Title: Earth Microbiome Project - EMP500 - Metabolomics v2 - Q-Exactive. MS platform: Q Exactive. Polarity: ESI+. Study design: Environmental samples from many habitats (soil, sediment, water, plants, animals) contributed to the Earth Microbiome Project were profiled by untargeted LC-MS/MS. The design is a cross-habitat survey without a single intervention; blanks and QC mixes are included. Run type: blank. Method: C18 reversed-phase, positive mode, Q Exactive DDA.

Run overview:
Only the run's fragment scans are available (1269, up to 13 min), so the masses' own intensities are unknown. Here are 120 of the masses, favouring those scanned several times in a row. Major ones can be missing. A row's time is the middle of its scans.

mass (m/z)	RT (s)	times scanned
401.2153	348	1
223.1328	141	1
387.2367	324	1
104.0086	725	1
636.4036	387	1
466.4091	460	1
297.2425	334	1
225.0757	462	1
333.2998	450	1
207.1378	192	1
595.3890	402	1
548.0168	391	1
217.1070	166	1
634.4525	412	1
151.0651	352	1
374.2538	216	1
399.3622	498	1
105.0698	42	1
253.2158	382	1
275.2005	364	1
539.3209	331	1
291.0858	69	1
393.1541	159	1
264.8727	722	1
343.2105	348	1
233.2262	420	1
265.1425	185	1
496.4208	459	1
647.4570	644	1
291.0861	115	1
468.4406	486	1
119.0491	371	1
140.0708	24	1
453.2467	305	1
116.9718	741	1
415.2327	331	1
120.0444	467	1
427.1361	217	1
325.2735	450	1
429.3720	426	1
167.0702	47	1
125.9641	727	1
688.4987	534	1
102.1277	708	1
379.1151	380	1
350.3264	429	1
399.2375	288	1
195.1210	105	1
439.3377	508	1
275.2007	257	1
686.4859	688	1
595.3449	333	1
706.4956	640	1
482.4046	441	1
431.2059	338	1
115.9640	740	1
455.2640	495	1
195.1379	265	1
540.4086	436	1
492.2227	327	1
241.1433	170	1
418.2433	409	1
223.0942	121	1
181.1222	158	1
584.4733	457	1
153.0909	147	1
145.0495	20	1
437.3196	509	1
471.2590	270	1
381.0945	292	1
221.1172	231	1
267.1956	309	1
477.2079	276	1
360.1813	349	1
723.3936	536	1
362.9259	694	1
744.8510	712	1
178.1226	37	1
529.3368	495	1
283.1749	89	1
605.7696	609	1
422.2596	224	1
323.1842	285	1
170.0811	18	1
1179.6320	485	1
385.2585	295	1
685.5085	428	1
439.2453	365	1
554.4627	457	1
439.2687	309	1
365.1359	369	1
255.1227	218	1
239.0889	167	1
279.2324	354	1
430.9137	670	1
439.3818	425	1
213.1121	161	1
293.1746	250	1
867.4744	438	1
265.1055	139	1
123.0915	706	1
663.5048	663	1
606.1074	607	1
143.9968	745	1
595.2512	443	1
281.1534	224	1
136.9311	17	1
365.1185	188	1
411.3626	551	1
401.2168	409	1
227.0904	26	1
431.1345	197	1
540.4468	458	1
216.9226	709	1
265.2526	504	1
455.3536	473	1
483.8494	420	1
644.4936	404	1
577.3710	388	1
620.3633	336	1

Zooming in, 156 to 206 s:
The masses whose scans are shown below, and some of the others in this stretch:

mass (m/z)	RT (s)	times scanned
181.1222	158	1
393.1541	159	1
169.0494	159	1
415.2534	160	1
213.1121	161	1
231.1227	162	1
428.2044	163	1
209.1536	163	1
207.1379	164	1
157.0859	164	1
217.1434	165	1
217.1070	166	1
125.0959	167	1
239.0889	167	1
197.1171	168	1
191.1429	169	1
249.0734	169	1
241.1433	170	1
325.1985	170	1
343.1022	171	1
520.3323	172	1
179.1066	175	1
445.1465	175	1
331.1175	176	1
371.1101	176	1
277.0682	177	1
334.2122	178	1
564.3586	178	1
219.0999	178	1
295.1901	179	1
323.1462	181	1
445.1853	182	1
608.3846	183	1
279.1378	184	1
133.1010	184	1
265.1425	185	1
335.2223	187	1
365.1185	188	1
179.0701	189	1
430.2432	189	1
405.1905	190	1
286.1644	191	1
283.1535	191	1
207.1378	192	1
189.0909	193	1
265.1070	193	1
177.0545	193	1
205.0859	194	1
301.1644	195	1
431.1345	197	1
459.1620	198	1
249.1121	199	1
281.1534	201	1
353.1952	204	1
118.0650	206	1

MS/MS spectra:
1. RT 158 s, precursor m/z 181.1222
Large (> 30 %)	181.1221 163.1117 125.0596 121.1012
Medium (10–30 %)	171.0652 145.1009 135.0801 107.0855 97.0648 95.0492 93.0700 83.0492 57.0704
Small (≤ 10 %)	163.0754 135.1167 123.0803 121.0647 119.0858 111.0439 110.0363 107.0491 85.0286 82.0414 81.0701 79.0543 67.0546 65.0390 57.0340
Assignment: Ion C11H17O2+, likely [M+H]+ of C11H16O2; structure open.
Chance of each structure for C11H16O2 [M+H]+:
  0.28 Dihydroactinidiolide, CC1(C)CCCC2(C)OC(=O)C=C12
  0.05 4-(4-methylpent-3-enyl)-2,3-dihydropyran-6-one, CC(C)=CCCC1=CC(=O)OCC1
  0.67 other
Peaks:
  57.0340: C3H5O+
  57.0704: C4H9+
  65.0390: C5H5+
  67.0546: C5H7+
  79.0543: C6H7+
  81.0701: C6H9+
  83.0492: C5H7O+ loss of C6H10O
  85.0286: C4H5O2+ loss of C7H12
  93.0700: C7H9+ loss of C4H8O2
  95.0492: C6H7O+ loss of C5H10O
  97.0648: C6H9O+ loss of C5H8O
  107.0491: C7H7O+ loss of C4H10O
  107.0855: C8H11+ loss of C3H6O2
  111.0439: C6H7O2+ loss of C5H10
  119.0858: C9H11+ loss of C2H6O2
  121.0647: C8H9O+ loss of C3H8O
  121.1012: C9H13+ loss of C2H4O2
  123.0803: C8H11O+ loss of C3H6O
  125.0596: C7H9O2+ loss of C4H8
  135.0801: C9H11O+ loss of C2H6O
  135.1167: C10H15+ loss of CH2O2
  145.1009: C11H13+ loss of 2 H2O
  163.1117: C11H15O+ loss of H2O
  181.1221: precursor

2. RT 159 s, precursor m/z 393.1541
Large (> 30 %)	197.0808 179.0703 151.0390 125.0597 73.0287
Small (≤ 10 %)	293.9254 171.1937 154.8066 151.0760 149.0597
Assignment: The ion is C20H25O8+.
Peaks:
  73.0287: C3H5O2+
  125.0597: C7H9O2+
  149.0597: C9H9O2+
  151.0390: C8H7O3+
  151.0760: C9H11O2+
  179.0703: C10H11O3+
  197.0808: C10H13O4+

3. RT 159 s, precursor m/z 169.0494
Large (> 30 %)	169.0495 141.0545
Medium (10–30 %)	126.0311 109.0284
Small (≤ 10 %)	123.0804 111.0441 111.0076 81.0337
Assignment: Ion C8H9O4+, likely [M+H]+ of C8H8O4; structure open.
Peaks:
  81.0337: C5H5O+ loss of C3H4O3
  109.0284: C6H5O2+ loss of C2H4O2
  111.0076: C5H3O3+ loss of C3H6O
  111.0441: C6H7O2+ loss of C2H2O2
  126.0311: C6H6O3+•
  141.0545: C7H9O3+ loss of CO
  169.0495: precursor

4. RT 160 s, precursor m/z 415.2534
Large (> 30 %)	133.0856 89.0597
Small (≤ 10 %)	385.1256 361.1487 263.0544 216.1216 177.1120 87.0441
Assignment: Nonaethylene glycol, OCCOCCOCCOCCOCCOCCOCCOCCOCCO; C18H38O10, [M+H]+. No standard was run. Likely class: Organooxygen compounds.
Chance of each structure for C18H38O10 [M+H]+:
  0.91 Nonaethylene glycol, OCCOCCOCCOCCOCCOCCOCCOCCOCCO
  0.09 other
Peaks:
  87.0441: C4H7O2+
  89.0597: C4H9O2+ (*CCOCCO)
  133.0856: C6H13O3+ (*CCOCCOCCO)
  177.1120: C8H17O4+ (*CCOCCOCCOCCO)

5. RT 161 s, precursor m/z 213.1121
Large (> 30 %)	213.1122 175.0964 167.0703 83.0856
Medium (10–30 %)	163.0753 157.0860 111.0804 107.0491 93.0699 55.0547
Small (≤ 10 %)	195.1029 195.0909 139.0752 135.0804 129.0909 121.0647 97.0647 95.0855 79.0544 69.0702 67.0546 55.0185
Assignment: The ion is C11H17O4+.
Peaks:
  55.0185: C3H3O+
  55.0547: C4H7+
  67.0546: C5H7+
  69.0702: C5H9+
  79.0544: C6H7+
  83.0856: C6H11+
  93.0699: C7H9+
  95.0855: C7H11+
  97.0647: C6H9O+
  107.0491: C7H7O+
  111.0804: C7H11O+
  121.0647: C8H9O+ loss of C3H8O3
  129.0909: C7H13O2+ loss of C4H4O2
  135.0804: C9H11O+ loss of C2H6O3
  139.0752: C8H11O2+ loss of C3H6O2
  157.0860: C8H13O3+ loss of C3H4O
  163.0753: C10H11O2+
  167.0703: C9H11O3+ loss of C2H6O
  175.0964: C8H15O4+ loss of C3H2
  213.1122: precursor

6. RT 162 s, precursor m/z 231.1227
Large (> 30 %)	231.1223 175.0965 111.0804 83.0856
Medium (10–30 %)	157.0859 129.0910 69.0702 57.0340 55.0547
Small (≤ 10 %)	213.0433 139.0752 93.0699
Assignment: The ion is C11H19O5+.
Chance of each structure for C11H18O5 [M+H]+:
  0.24 8-(oxiran-2-ylmethoxy)-8-oxooctanoic acid, O=C(O)CCCCCCC(=O)OCC1CO1
  0.03 O=C1CCCCCCC(=O)OC(CO)CO1 (in silico)
  0.73 other
Peaks:
  55.0547: C4H7+
  57.0340: C3H5O+
  69.0702: C5H9+
  83.0856: C6H11+
  93.0699: C7H9+
  111.0804: C7H11O+
  129.0910: C7H13O2+
  139.0752: C8H11O2+ loss of C3H8O3
  157.0859: C8H13O3+ loss of C3H6O2
  175.0965: C8H15O4+ loss of C3H4O
  231.1223: precursor

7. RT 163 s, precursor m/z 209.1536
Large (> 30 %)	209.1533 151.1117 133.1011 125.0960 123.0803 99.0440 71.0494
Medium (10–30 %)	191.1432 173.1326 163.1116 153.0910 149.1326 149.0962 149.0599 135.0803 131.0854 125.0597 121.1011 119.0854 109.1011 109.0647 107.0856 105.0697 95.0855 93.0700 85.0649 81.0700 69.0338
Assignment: The ion is C13H21O2+.
Peaks:
  69.0338: C4H5O+
  71.0494: C4H7O+
  81.0700: C6H9+
  85.0649: C5H9O+
  93.0700: C7H9+
  95.0855: C7H11+
  99.0440: C5H7O2+
  105.0697: C8H9+
  107.0856: C8H11+
  109.0647: C7H9O+
  109.1011: C8H13+
  119.0854: C9H11+ loss of C4H10O2
  121.1011: C9H13+ loss of C4H8O2
  123.0803: C8H11O+ loss of C5H10O
  125.0597: C7H9O2+ loss of C6H12
  125.0960: C8H13O+ loss of C5H8O
  131.0854: C10H11+
  133.1011: C10H13+ loss of C3H8O2
  135.0803: C9H11O+ loss of C4H10O
  149.0962: C10H13O+ loss of C3H8O
  149.1326: C11H17+ loss of C2H4O2
  151.1117: C10H15O+ loss of C3H6O
  153.0910: C9H13O2+ loss of C4H8
  163.1116: C11H15O+ loss of C2H6O
  173.1326: C13H17+ loss of 2 H2O
  191.1432: C13H19O+ loss of H2O
  209.1533: precursor

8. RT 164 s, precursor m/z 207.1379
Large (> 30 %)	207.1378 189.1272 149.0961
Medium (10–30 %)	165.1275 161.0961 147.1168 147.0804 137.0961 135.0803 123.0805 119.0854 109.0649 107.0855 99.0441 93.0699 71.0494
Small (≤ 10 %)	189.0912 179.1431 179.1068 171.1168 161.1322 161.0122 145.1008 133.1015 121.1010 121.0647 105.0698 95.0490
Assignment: The ion is C13H19O2+.
Peaks:
  71.0494: C4H7O+
  93.0699: C7H9+
  95.0490: C6H7O+
  99.0441: C5H7O2+
  105.0698: C8H9+
  107.0855: C8H11+
  109.0649: C7H9O+ loss of C6H10O
  119.0854: C9H11+ loss of C4H8O2
  121.0647: C8H9O+ loss of C5H10O
  121.1010: C9H13+ loss of C4H6O2
  123.0805: C8H11O+ loss of C5H8O
  133.1015: C10H13+ loss of C3H6O2
  135.0803: C9H11O+ loss of C4H8O
  137.0961: C9H13O+ loss of C4H6O
  145.1008: C11H13+ loss of C2H6O2
  147.0804: C10H11O+ loss of C3H8O
  147.1168: C11H15+ loss of C2H4O2
  149.0961: C10H13O+ loss of C3H6O
  161.0961: C11H13O+ loss of C2H6O
  161.1322: C12H17+ loss of CH2O2
  165.1275: C11H17O+ loss of C2H2O
  171.1168: C13H15+ loss of 2 H2O
  179.1068: C11H15O2+ loss of C2H4
  179.1431: C12H19O+ loss of CO
  189.1272: C13H17O+ loss of H2O
  207.1378: precursor

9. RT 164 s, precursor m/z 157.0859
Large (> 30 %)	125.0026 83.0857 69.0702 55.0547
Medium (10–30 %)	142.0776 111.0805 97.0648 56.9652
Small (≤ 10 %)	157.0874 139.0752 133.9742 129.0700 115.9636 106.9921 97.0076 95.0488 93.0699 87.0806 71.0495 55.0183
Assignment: The ion is C8H13O3+. May be an in-source fragment.
Peaks:
  55.0183: C3H3O+
  55.0547: C4H7+
  69.0702: C5H9+ loss of C3H4O3
  71.0495: C4H7O+ loss of C4H6O2
  83.0857: C6H11+ loss of C2H2O3
  87.0806: C5H11O+ loss of C3H2O2
  93.0699: C7H9+ loss of CH2O2 + H2O
  95.0488: C6H7O+ loss of C2H6O2
  97.0648: C6H9O+ loss of C2H4O2
  111.0805: C7H11O+ loss of CH2O2
  139.0752: C8H11O2+ loss of H2O
  157.0874: precursor

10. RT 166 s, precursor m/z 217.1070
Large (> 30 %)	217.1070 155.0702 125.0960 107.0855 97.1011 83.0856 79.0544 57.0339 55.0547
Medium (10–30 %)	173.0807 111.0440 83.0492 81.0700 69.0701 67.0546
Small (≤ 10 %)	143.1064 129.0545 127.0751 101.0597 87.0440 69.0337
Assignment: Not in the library, but it fragments like Azelaic acid (O=C(O)CCCCCCCC(=O)O) offset by +27.9949 = +CO. Ion C10H17O5+, neutral C10H16O5. The scaffold is a hypothesis.
Peaks:
  55.0547: C4H7+
  57.0339: C3H5O+
  67.0546: C5H7+
  69.0337: C4H5O+
  69.0701: C5H9+
  79.0544: C6H7+
  81.0700: C6H9+
  83.0492: C5H7O+
  83.0856: C6H11+
  87.0440: C4H7O2+
  97.1011: C7H13+
  101.0597: C5H9O2+
  107.0855: C8H11+
  111.0440: C6H7O2+
  125.0960: C8H13O+ loss of C2H4O4
  129.0545: C6H9O3+ loss of C4H8O2
  143.1064: C8H15O2+ loss of C2H2O3
  217.1070: precursor

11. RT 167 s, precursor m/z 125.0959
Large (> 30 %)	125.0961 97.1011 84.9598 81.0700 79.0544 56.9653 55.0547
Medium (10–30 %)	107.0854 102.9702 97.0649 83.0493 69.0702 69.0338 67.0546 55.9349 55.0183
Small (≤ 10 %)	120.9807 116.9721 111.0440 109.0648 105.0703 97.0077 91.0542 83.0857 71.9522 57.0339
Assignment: The ion is C8H13O+. May be an in-source fragment.
Peaks:
  55.0183: C3H3O+ loss of C5H10
  55.0547: C4H7+ loss of C4H6O
  57.0339: C3H5O+ loss of C5H8
  67.0546: C5H7+ loss of C3H6O
  69.0338: C4H5O+ loss of C4H8
  69.0702: C5H9+ loss of C3H4O
  79.0544: C6H7+ loss of C2H6O
  81.0700: C6H9+ loss of C2H4O
  83.0493: C5H7O+ loss of C3H6
  83.0857: C6H11+ loss of C2H2O
  91.0542: C7H7+
  97.0649: C6H9O+ loss of C2H4
  97.1011: C7H13+ loss of CO
  107.0854: C8H11+ loss of H2O
  109.0648: C7H9O+ loss of CH4
  125.0961: precursor

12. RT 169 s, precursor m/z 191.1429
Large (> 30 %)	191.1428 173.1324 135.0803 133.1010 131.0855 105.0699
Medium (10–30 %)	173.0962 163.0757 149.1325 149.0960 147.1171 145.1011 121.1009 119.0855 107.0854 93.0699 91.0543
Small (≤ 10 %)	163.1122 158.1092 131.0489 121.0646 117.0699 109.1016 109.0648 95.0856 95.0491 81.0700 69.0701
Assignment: The ion is C13H19O+.
Peaks:
  69.0701: C5H9+
  81.0700: C6H9+
  91.0543: C7H7+
  93.0699: C7H9+ loss of C6H10O
  95.0491: C6H7O+ loss of C7H12
  95.0856: C7H11+ loss of C6H8O
  105.0699: C8H9+ loss of C5H10O
  107.0854: C8H11+ loss of C5H8O
  109.0648: C7H9O+ loss of C6H10
  109.1016: C8H13+ loss of C5H6O
  117.0699: C9H9+ loss of C4H10O
  119.0855: C9H11+ loss of C4H8O
  121.0646: C8H9O+ loss of C5H10
  121.1009: C9H13+ loss of C4H6O
  131.0855: C10H11+ loss of C3H8O
  133.1010: C10H13+ loss of C3H6O
  135.0803: C9H11O+ loss of C4H8
  145.1011: C11H13+ loss of C2H6O
  147.1171: C11H15+ loss of C2H4O
  149.0960: C10H13O+ loss of C3H6
  149.1325: C11H17+ loss of C2H2O
  163.1122: C11H15O+ loss of C2H4
  173.1324: C13H17+ loss of H2O
  191.1428: precursor

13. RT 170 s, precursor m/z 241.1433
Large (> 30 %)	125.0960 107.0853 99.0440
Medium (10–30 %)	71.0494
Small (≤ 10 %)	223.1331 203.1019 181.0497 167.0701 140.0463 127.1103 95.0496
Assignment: Ion C13H21O4+, likely [M+H]+ of C13H20O4; structure open.
Chance of each structure for C13H20O4 [M+H]+:
  0.09 6,6-dimethylundecane-2,5,7,10-tetrone, CC(=O)CCC(=O)C(C)(C)C(=O)CCC(C)=O (in silico)
  0.05 tridecane-2,5,9,12-tetrone, CC(=O)CCC(=O)CCCC(=O)CCC(C)=O
  0.03 tridecane-2,5,8,12-tetrone, CC(=O)CCCC(=O)CCC(=O)CCC(C)=O
  0.83 other
Peaks:
  71.0494: C4H7O+
  95.0496: C6H7O+
  99.0440: C5H7O2+
  107.0853: C8H11+
  125.0960: C8H13O+
  167.0701: C9H11O3+ loss of C4H10O
  223.1331: C13H19O3+ loss of H2O

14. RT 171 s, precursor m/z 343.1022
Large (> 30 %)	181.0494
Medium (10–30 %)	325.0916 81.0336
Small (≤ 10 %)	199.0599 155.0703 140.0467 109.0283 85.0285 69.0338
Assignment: The ion is C15H19O9+.
Peaks:
  69.0338: C4H5O+
  81.0336: C5H5O+
  85.0285: C4H5O2+
  109.0283: C6H5O2+
  155.0703: C8H11O3+
  181.0494: C9H9O4+
  199.0599: C9H11O5+
  325.0916: C15H17O8+ loss of H2O

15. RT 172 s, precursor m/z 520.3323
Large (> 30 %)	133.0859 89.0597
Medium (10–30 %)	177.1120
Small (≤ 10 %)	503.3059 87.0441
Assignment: [M+NH4]+ of undecaethylene glycol (C22H46O12); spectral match. OCCOCCOCCOCCOCCOCCOCCOCCOCCOCCOCCO.
Peaks:
  87.0441: C4H7O2+
  89.0597: C4H9O2+ (*CCOCCO)
  133.0859: C6H13O3+ (*CCOCCOCCO)
  177.1120: C8H17O4+ (*CCOCCOCCOCCO)
  503.3059: C22H47O12+ loss of NH3

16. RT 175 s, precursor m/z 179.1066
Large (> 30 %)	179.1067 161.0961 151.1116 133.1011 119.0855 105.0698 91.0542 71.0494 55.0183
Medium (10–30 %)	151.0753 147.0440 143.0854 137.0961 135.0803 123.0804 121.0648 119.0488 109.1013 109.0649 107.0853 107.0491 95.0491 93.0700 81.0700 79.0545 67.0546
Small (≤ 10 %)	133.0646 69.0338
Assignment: The ion is C11H15O2+.
Peaks:
  55.0183: C3H3O+
  67.0546: C5H7+
  69.0338: C4H5O+
  71.0494: C4H7O+
  79.0545: C6H7+
  81.0700: C6H9+ loss of C5H6O2
  91.0542: C7H7+ loss of C4H8O2
  93.0700: C7H9+ loss of C4H6O2
  95.0491: C6H7O+ loss of C5H8O
  105.0698: C8H9+ loss of C3H6O2
  107.0491: C7H7O+ loss of C4H8O
  107.0853: C8H11+ loss of C3H4O2
  109.0649: C7H9O+ loss of C4H6O
  109.1013: C8H13+ loss of C3H2O2
  119.0488: C8H7O+ loss of C3H8O
  119.0855: C9H11+ loss of C2H4O2
  121.0648: C8H9O+ loss of C3H6O
  123.0804: C8H11O+ loss of C3H4O
  133.0646: C9H9O+ loss of C2H6O
  133.1011: C10H13+ loss of CH2O2
  135.0803: C9H11O+ loss of C2H4O
  137.0961: C9H13O+ loss of C2H2O
  143.0854: C11H11+ loss of 2 H2O
  151.0753: C9H11O2+ loss of C2H4
  151.1116: C10H15O+ loss of CO
  161.0961: C11H13O+ loss of H2O
  179.1067: precursor

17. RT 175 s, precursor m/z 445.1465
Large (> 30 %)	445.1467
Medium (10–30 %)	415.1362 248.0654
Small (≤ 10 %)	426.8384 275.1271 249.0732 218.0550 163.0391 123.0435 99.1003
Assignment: Ion C21H26NaO9+, likely [M+Na]+ of C21H26O9; structure open.
Chance of each structure for C21H26O9 [M+Na]+:
  0.51 COc1cc(C(O)C(CO)Oc2c(OC)cc(C(=O)CCO)cc2OC)ccc1O
  0.49 other
Peaks:
  123.0435: C7H7O2+
  163.0391: C9H7O3+
  218.0550: C10H11NaO4+•
  248.0654: C11H13NaO5+•
  249.0732: C11H14NaO5+
  275.1271: C16H19O4+
  415.1362: C20H24NaO8+ loss of CH2O
  445.1467: precursor

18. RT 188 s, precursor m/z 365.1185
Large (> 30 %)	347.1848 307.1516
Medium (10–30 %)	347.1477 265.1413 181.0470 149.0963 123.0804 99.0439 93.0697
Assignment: Small ions: 149.0963 C10H13O+, 123.0804 C8H11O+, 99.0439 C5H7O2+, 93.0697 C7H9+. No confident formula. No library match.

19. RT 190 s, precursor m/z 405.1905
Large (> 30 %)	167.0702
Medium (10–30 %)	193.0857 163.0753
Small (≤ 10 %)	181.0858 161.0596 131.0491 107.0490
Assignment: The ion is C22H29O7+.
Peaks:
  107.0490: C7H7O+
  131.0491: C9H7O+
  161.0596: C10H9O2+
  163.0753: C10H11O2+
  167.0702: C9H11O3+
  181.0858: C10H13O3+
  193.0857: C11H13O3+

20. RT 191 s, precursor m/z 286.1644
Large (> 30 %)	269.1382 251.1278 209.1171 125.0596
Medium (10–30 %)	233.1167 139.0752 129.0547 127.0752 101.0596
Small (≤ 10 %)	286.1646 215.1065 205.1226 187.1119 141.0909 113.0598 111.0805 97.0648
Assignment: Ion C14H24NO5+, likely [M+NH4]+ of C14H20O5; structure open.
Chance of each structure for C14H20O5 [M+NH4]+:
  0.47 CC1(C2CCC(C3(C)CCC(=O)O3)O2)CCC(=O)O1
  0.53 other
Peaks:
  97.0648: C6H9O+
  101.0596: C5H9O2+
  111.0805: C7H11O+
  113.0598: C6H9O2+
  125.0596: C7H9O2+
  127.0752: C7H11O2+
  129.0547: C6H9O3+
  139.0752: C8H11O2+
  141.0909: C8H13O2+
  187.1119: C13H15O+
  205.1226: C13H17O2+
  209.1171: C12H17O3+ loss of C2H7NO2
  215.1065: C14H15O2+
  233.1167: C14H17O3+ loss of 2 H2O + NH3
  251.1278: C14H19O4+ loss of H2O + NH3
  269.1382: C14H21O5+ loss of NH3
  286.1646: precursor

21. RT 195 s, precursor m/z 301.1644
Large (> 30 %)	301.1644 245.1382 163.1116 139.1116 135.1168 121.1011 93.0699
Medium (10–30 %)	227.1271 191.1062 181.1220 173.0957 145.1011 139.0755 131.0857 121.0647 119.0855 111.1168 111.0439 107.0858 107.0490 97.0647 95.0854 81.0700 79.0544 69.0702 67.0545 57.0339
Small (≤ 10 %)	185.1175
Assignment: The ion is C15H25O6+.
Peaks:
  57.0339: C3H5O+
  67.0545: C5H7+
  69.0702: C5H9+
  79.0544: C6H7+
  81.0700: C6H9+
  93.0699: C7H9+
  95.0854: C7H11+
  97.0647: C6H9O+
  107.0490: C7H7O+
  107.0858: C8H11+
  111.0439: C6H7O2+
  111.1168: C8H15+
  119.0855: C9H11+
  121.0647: C8H9O+
  121.1011: C9H13+
  131.0857: C10H11+
  135.1168: C10H15+
  139.0755: C8H11O2+
  139.1116: C9H15O+
  145.1011: C11H13+
  163.1116: C11H15O+
  173.0957: C12H13O+
  181.1220: C11H17O2+
  185.1175: C10H17O3+
  191.1062: C12H15O2+
  227.1271: C12H19O4+ loss of C3H6O2
  245.1382: C12H21O5+ loss of C3H4O
  301.1644: precursor

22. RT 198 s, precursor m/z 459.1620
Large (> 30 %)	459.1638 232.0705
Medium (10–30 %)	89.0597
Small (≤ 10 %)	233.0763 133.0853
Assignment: Ion C22H28NaO9+, likely [M+Na]+ of C22H28O9; structure open.
Chance of each structure for C22H28O9 [M+Na]+:
  0.49 COc1cc(C(O)C(CO)Oc2c(OC)cc(C=CCO)cc2OC)cc(OC)c1O
  0.51 other
Peaks:
  89.0597: C4H9O2+
  133.0853: C6H13O3+
  232.0705: C11H13NaO4+•
  459.1638: precursor

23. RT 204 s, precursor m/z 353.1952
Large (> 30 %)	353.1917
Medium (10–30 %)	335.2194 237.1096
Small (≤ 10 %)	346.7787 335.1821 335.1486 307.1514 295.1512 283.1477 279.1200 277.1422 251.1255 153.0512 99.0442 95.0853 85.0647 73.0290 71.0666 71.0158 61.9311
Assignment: Ion formula probably C22H26NO3+. What was isolated is the M+1 isotope of that ion.

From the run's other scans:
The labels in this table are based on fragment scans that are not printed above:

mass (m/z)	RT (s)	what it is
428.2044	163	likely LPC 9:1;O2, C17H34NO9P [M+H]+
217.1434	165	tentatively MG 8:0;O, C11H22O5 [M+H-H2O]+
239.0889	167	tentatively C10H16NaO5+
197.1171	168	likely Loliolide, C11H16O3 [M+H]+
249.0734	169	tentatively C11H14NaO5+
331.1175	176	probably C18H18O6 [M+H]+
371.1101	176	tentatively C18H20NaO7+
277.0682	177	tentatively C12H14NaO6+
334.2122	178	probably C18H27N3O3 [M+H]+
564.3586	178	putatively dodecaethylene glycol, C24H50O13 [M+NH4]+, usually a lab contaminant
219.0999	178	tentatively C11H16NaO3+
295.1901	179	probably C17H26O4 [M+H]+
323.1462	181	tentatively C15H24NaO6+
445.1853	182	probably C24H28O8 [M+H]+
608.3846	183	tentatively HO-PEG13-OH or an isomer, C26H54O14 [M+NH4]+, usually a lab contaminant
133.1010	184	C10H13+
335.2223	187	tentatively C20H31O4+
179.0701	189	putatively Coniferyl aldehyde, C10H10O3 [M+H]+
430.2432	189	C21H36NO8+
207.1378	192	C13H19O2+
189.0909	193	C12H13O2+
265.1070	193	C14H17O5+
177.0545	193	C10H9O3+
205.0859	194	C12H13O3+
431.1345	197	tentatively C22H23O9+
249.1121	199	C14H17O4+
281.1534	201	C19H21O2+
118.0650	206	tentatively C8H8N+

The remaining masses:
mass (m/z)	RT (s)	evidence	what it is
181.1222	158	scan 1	probably C11H16O2 [M+H]+
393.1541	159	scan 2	C20H25O8+
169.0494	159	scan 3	probably C8H8O4 [M+H]+
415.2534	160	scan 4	Nonaethylene glycol, C18H38O10 [M+H]+, usually a lab contaminant
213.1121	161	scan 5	C11H17O4+
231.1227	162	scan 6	C11H19O5+
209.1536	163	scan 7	C13H21O2+
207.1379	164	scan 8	C13H19O2+
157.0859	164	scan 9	C8H13O3+
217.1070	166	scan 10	C10H17O5+
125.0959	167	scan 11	C8H13O+
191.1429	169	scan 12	C13H19O+
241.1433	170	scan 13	probably C13H20O4 [M+H]+
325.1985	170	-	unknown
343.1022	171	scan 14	C15H19O9+
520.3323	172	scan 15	putatively undecaethylene glycol, C22H46O12 [M+NH4]+, usually a lab contaminant
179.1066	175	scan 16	C11H15O2+
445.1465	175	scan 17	probably C21H26O9 [M+Na]+
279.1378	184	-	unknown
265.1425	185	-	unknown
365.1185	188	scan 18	unknown
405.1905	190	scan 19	C22H29O7+
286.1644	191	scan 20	probably C14H20O5 [M+NH4]+
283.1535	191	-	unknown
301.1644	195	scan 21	C15H25O6+
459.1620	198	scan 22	probably C22H28O9 [M+Na]+
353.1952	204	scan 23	perhaps an isotope peak of C22H26NO3+